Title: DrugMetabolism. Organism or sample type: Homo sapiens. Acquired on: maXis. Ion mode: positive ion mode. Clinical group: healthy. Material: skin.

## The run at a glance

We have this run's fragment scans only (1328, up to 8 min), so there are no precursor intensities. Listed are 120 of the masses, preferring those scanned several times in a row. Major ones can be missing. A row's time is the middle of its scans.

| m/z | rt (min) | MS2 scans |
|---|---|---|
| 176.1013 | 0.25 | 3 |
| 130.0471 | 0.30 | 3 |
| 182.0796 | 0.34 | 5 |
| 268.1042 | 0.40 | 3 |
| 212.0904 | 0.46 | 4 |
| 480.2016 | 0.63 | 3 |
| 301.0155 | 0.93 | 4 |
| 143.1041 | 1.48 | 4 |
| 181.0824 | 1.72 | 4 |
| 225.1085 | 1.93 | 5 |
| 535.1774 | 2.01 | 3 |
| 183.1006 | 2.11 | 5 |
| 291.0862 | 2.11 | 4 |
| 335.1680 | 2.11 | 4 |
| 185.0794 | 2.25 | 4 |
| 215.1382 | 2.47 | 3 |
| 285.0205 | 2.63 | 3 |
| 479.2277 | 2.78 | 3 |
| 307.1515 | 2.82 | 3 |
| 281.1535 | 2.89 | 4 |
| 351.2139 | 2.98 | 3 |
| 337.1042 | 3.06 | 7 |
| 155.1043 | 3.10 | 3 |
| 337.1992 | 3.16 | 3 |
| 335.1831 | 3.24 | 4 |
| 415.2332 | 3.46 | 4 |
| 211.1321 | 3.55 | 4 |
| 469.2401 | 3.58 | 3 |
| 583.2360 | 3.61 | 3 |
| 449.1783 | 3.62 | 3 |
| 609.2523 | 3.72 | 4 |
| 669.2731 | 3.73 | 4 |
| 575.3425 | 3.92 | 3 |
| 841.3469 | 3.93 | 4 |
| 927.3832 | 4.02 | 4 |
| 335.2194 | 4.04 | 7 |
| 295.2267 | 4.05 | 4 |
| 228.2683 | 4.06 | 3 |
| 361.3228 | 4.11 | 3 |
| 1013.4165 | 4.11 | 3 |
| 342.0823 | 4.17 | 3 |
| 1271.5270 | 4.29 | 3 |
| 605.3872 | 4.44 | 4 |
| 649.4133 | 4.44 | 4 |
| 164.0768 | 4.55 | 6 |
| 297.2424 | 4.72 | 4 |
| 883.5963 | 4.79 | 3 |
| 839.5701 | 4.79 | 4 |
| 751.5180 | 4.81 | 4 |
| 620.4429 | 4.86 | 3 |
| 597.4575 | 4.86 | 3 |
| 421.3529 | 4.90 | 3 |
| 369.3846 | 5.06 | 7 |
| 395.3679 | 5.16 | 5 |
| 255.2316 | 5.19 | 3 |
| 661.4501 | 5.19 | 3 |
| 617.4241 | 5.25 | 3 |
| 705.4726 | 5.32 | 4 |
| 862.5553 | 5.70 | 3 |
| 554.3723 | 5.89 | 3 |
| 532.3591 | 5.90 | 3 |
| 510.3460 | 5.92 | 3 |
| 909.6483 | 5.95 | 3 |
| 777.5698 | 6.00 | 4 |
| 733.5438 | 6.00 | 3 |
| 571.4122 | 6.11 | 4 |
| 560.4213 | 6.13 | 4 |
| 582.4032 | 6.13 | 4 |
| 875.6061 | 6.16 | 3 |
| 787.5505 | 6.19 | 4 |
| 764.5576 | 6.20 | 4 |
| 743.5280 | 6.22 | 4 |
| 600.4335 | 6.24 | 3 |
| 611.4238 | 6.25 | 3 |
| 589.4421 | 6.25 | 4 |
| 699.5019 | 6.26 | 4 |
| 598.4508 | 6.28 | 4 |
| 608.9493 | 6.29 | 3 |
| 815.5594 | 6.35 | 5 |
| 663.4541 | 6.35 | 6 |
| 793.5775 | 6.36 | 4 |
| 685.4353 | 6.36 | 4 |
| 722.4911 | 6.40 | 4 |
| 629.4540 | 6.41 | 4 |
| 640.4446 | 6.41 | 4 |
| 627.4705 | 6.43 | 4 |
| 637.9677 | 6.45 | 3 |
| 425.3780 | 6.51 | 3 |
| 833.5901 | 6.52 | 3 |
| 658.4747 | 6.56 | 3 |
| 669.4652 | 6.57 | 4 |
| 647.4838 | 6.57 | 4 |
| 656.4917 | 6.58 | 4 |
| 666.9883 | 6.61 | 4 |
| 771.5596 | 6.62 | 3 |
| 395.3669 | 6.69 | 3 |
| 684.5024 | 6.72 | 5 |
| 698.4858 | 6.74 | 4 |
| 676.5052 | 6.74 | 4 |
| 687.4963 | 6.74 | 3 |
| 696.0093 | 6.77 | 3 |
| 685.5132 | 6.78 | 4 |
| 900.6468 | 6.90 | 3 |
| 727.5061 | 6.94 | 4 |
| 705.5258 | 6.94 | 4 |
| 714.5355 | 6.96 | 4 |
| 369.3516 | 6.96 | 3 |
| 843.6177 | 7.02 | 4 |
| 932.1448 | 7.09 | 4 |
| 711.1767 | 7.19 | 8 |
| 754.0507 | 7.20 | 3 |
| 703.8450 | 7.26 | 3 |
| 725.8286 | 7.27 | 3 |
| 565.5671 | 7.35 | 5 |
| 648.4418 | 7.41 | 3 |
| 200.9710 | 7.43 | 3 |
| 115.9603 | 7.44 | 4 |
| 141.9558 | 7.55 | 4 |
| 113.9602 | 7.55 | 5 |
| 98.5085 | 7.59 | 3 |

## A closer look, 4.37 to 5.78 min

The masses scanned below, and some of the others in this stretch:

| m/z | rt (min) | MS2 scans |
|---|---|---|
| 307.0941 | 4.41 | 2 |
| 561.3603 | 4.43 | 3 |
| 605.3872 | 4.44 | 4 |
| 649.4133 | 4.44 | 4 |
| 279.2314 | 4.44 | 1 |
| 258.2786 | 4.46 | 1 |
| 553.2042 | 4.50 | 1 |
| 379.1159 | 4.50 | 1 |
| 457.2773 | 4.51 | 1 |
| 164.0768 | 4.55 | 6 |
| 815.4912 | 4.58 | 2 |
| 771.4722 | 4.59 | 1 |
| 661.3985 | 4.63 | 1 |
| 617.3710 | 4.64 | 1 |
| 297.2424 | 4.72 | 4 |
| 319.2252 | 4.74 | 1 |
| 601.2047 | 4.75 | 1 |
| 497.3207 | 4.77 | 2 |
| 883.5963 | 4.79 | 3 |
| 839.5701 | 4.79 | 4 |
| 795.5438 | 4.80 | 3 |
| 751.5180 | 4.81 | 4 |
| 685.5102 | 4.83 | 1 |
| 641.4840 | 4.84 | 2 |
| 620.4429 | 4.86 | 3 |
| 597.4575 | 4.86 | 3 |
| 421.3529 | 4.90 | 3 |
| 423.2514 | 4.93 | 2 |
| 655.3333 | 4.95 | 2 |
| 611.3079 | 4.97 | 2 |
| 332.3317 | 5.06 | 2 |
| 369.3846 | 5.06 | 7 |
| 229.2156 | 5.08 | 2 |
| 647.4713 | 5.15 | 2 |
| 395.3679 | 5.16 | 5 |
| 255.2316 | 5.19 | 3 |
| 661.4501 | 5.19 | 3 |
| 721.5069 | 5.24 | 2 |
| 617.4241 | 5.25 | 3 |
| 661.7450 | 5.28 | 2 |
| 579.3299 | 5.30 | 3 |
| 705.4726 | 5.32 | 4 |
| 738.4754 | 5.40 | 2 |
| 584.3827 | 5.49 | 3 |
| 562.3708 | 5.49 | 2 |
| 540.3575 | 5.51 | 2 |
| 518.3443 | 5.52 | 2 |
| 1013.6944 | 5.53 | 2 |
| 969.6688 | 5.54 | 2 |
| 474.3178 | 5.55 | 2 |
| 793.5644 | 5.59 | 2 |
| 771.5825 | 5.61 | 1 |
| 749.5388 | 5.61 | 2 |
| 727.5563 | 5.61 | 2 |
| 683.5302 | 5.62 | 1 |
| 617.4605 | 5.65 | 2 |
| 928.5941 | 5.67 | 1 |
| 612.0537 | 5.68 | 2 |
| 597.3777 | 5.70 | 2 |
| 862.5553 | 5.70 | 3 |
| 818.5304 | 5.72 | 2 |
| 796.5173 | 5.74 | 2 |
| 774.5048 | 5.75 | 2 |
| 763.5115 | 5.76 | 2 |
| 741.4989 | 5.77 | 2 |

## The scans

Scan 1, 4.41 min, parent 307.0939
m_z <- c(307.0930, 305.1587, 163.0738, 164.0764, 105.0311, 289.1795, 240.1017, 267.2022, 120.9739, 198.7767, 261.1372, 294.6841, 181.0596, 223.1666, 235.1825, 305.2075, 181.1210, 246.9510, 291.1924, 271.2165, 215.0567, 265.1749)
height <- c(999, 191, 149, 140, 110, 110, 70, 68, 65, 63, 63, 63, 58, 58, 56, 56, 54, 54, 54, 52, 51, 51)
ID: Ion formula probably C17H16NaO4+. A better scan would help confirm this.

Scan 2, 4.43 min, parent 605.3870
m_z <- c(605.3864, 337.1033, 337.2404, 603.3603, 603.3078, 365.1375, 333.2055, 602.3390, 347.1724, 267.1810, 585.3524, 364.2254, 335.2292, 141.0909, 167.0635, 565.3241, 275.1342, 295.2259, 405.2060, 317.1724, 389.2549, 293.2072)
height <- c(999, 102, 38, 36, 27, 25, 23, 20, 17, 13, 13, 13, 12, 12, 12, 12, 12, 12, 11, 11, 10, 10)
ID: Ion formula probably C29H58NaO11+. Another ion of the same compound would help confirm this.

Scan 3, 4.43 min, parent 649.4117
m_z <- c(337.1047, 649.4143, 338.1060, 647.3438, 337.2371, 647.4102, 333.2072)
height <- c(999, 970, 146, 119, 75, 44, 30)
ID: Formula candidates: C31H62NaO12+, score 0.09. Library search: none.

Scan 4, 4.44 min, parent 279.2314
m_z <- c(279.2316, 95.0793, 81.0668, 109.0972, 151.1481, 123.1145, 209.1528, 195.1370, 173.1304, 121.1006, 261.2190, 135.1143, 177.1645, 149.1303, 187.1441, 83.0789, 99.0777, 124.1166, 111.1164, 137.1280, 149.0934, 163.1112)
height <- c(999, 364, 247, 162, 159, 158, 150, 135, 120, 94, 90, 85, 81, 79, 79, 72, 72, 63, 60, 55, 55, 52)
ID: Ion formula C18H31O2+; adduct and structure open.

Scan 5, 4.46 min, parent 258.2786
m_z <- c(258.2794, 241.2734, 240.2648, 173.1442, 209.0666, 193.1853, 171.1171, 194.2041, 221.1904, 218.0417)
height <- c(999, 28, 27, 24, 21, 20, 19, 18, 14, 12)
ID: Ion formula probably C16H36NO+.

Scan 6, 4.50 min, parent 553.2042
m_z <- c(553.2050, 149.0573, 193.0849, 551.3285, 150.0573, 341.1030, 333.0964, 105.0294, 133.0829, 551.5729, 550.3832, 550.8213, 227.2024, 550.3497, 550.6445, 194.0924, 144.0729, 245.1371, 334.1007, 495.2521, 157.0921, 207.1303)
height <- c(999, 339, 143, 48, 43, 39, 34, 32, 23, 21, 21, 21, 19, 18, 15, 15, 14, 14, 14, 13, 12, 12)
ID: Ion formula probably C28H34NaO10+.
Candidates for C28H34O10 [M+Na]+, with the chance of each:
  bis[2-(2-benzoyloxyethoxy)ethyl] hexanedioate, O=C(CCCCC(=O)OCCOCCOC(=O)c1ccccc1)OCCOCCOC(=O)c1ccccc1 53%
  not listed 47%
Peak assignments:
  553.2050 precursor
  341.1030 C19H17O6+
  193.0849 C11H13O3+
  149.0573 C7H10NaO2+
  105.0294 C5H6NaO+

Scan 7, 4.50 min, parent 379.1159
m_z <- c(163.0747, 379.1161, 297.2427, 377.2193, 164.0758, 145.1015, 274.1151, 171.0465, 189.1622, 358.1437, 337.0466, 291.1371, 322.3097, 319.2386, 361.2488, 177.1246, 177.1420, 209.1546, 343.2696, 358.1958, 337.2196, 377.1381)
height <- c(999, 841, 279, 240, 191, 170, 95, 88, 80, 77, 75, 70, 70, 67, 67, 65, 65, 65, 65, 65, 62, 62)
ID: Ion C20H20NaO6+, likely [M+Na]+ of C20H20O6; structure open. Likely class: Benzene and substituted derivatives. A better scan would help confirm this.
Peak assignments:
  379.1161 precursor
  163.0747 C10H11O2+
  145.1015 C11H13+

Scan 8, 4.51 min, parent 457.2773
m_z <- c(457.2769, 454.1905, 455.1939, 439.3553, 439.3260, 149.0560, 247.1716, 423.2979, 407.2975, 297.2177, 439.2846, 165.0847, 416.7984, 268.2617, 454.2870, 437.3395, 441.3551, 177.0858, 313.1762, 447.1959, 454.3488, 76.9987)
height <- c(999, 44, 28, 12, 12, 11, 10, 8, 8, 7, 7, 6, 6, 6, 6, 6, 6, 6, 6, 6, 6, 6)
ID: Ion formula C22H42NaO8+; adduct and structure open. Another ion of the same compound would help confirm this.

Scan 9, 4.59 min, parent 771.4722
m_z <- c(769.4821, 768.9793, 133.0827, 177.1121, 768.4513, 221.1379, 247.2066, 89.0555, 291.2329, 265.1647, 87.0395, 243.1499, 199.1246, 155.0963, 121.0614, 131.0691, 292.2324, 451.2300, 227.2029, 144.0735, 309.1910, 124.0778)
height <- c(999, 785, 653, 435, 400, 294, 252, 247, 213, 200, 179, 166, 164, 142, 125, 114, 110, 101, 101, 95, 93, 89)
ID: No confident formula. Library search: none.

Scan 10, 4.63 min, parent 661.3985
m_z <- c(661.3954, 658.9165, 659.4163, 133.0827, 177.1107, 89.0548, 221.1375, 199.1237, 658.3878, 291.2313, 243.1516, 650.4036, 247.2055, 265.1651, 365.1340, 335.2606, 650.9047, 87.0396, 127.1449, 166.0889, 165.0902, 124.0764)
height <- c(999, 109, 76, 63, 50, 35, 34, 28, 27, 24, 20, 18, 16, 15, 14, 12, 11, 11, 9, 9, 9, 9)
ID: Ion formula probably C30H61O15+.

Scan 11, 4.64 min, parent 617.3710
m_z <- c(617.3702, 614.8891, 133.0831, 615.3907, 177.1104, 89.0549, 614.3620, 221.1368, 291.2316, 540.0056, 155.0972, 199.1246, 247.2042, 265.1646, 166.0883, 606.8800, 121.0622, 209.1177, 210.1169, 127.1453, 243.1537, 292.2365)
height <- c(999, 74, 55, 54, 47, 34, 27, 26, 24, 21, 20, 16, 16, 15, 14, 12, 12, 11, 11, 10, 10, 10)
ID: Ion formula probably C28H57O14+. A better scan would help confirm this.

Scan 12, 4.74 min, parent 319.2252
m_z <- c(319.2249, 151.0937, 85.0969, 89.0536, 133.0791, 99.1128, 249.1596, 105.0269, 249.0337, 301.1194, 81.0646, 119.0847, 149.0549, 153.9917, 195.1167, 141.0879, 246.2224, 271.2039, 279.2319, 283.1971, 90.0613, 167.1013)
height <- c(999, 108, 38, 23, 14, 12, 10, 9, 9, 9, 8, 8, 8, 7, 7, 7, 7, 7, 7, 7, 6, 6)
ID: Ion formula C18H32NaO3+; adduct and structure open. Another ion of the same compound would help confirm this.

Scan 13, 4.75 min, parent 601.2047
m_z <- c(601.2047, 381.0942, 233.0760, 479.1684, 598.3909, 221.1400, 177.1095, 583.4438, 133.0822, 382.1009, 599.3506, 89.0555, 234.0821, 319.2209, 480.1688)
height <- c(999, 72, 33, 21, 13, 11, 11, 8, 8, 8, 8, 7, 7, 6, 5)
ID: Ion formula probably C25H38NaO15+. This spectrum alone may not be enough to confirm it.

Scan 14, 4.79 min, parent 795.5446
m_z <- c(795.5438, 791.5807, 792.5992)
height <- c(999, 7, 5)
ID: Ion formula probably C39H80NaO14+. Another ion of the same compound would help confirm this.

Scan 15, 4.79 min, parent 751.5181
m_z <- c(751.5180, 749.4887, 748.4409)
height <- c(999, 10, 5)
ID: Ion formula C37H76NaO13+; adduct and structure open. Another ion of the same compound would help confirm this.

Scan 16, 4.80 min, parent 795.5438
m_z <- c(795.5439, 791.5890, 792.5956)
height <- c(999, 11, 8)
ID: Ion formula probably C39H80NaO14+. Another ion of the same compound would help confirm this.

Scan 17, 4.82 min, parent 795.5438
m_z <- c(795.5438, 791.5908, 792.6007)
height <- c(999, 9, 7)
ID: Ion formula probably C39H80NaO14+. Another ion of the same compound would help confirm this.

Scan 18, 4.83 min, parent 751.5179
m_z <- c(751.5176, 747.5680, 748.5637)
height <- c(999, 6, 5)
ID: Ion formula C37H76NaO13+; adduct and structure open. Another ion of the same compound would help confirm this.

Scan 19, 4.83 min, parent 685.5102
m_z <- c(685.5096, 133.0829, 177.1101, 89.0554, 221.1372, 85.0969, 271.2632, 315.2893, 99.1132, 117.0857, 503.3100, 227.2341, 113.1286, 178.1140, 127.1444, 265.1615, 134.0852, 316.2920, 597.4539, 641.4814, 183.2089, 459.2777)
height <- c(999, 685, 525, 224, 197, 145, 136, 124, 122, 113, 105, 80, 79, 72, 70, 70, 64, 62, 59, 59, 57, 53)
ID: Ion formula probably C35H73O12+. A better scan would help confirm this.

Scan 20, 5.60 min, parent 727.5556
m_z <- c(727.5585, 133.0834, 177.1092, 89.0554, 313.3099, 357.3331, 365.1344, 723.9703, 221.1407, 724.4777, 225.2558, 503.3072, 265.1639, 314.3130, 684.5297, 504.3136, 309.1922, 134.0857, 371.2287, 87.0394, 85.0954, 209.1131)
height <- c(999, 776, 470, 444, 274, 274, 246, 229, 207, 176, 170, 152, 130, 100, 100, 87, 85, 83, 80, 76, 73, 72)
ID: Ion formula probably C38H79O12+. A better scan would help confirm this. Some main peaks are unassigned, so the spectrum may be mixed.

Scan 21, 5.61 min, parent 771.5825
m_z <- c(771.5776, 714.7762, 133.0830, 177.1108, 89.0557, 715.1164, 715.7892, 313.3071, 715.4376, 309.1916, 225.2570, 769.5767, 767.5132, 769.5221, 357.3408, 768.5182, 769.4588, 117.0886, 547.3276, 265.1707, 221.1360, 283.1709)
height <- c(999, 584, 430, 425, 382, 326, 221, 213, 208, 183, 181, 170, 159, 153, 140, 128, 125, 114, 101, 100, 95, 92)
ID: Ion C40H83O13+, likely [M+H]+ of C40H82O13; structure open. Some main peaks are unassigned, so the spectrum may be mixed.

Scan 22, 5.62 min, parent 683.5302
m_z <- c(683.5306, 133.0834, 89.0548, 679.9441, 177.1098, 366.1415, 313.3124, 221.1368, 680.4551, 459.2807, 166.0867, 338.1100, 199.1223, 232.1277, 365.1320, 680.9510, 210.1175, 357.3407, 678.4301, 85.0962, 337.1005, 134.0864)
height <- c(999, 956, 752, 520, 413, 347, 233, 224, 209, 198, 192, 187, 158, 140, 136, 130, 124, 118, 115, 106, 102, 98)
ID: Ion formula probably C36H75O11+. A better scan would help confirm this.

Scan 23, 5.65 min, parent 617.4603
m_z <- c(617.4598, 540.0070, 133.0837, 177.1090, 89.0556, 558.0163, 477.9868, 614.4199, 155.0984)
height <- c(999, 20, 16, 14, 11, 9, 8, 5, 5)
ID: Ion formula C32H66NaO9+; adduct and structure open. Another ion of the same compound would help confirm this.

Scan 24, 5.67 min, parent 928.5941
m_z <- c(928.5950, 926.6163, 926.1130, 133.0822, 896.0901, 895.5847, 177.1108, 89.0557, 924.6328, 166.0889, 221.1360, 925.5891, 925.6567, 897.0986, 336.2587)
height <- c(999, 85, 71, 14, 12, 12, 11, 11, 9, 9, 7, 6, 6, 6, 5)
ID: Ion formula probably C47H87NNaO15+. Another ion of the same compound would help confirm this.

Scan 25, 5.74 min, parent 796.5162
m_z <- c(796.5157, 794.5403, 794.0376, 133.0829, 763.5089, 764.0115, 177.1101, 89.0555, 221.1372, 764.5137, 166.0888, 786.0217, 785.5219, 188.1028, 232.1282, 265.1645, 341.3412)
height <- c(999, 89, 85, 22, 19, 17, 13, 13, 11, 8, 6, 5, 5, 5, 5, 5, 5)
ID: Ion formula probably C45H76NNaO7P+. Another ion of the same compound would help confirm this.

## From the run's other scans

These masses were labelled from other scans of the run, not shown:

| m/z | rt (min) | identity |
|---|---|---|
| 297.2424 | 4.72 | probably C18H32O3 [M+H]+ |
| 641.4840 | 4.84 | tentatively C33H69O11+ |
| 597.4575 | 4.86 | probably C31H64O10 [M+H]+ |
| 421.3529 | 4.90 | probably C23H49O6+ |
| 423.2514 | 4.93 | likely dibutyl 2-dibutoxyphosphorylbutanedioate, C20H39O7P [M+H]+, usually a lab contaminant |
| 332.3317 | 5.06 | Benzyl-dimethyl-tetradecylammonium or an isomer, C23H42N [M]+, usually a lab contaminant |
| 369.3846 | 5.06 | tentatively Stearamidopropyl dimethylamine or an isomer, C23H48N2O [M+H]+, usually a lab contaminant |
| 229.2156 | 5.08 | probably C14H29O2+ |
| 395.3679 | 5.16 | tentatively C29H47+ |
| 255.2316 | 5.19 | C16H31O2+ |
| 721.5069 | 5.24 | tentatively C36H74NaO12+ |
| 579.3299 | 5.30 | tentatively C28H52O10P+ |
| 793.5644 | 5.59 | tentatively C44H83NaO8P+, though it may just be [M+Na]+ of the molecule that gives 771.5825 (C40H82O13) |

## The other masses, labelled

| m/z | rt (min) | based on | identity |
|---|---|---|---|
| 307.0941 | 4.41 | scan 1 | tentatively C17H16NaO4+ |
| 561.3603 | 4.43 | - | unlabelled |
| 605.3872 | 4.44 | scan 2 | tentatively C29H58NaO11+ |
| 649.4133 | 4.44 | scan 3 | unlabelled |
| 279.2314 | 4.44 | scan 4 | probably C18H31O2+ |
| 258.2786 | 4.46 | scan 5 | tentatively C16H36NO+ |
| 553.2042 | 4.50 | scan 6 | tentatively C28H34NaO10+ |
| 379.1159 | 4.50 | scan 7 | probably C20H20O6 [M+Na]+ |
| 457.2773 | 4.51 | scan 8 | probably C22H42NaO8+ |
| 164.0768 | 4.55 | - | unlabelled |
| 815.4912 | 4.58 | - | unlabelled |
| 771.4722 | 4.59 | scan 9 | unlabelled |
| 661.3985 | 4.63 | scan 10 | tentatively C30H61O15+, in a PEG-type series, so probably a contaminant |
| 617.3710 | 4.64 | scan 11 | tentatively C28H57O14+, in a PEG-type series, so probably a contaminant |
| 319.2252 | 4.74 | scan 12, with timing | probably [M+Na]+ of the molecule that gives 297.2424 (C18H32O3) |
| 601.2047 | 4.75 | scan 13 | tentatively C25H38NaO15+ |
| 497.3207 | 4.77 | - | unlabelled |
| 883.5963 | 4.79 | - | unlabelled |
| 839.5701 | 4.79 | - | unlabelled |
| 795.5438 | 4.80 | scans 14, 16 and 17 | tentatively C39H80NaO14+ |
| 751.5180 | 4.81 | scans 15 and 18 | probably C37H76NaO13+ |
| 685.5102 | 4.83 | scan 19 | tentatively C35H73O12+ |
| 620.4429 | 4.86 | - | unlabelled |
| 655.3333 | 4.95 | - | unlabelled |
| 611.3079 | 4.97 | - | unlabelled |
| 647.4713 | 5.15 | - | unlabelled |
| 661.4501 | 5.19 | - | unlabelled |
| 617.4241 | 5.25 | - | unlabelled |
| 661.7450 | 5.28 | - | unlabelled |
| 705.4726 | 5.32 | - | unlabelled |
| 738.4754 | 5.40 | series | likely a PEG-type polymer or detergent, in a series with steps of C2H4O |
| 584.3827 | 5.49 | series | likely a PEG-type polymer or detergent, in a series with steps of C2H4O |
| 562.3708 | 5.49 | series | likely a PEG-type polymer or detergent, in a series with steps of C2H4O |
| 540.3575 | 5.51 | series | likely a PEG-type polymer or detergent, in a series with steps of C2H4O |
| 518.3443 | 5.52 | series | likely a PEG-type polymer or detergent, in a series with steps of C2H4O |
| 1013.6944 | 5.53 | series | likely a PEG-type polymer or detergent, in a series with steps of C2H4O |
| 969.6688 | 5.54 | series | likely a PEG-type polymer or detergent, in a series with steps of C2H4O |
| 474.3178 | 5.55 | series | likely a PEG-type polymer or detergent, in a series with steps of C2H4O |
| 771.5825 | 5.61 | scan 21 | probably C40H82O13 [M+H]+ (the spectrum may be mixed) |
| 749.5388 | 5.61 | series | likely a PEG-type polymer or detergent, in a series with steps of C2H4O |
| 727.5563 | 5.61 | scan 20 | tentatively C38H79O12+ (the spectrum may be mixed) |
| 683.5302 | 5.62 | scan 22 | tentatively C36H75O11+ |
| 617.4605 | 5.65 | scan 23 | probably C32H66NaO9+ |
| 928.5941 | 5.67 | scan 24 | tentatively C47H87NNaO15+, in a PEG-type series, so probably a contaminant |
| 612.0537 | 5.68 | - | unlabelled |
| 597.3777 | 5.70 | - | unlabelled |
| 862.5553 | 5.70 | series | likely a PEG-type polymer or detergent, in a series with steps of C2H4O |
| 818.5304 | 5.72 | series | likely a PEG-type polymer or detergent, in a series with steps of C2H4O |
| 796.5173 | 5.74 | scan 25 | tentatively C45H76NNaO7P+, in a PEG-type series, so probably a contaminant |
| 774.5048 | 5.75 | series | likely a PEG-type polymer or detergent, in a series with steps of C2H4O |
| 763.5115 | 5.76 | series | likely a PEG-type polymer or detergent, in a series with steps of C2H4O |
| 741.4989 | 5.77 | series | likely a PEG-type polymer or detergent, in a series with steps of C2H4O |

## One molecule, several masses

- At 4.72 min, 2 masses probably come from one molecule, C18H32O3: 297.2424 [M+H]+ and 319.2252 [M+Na]+.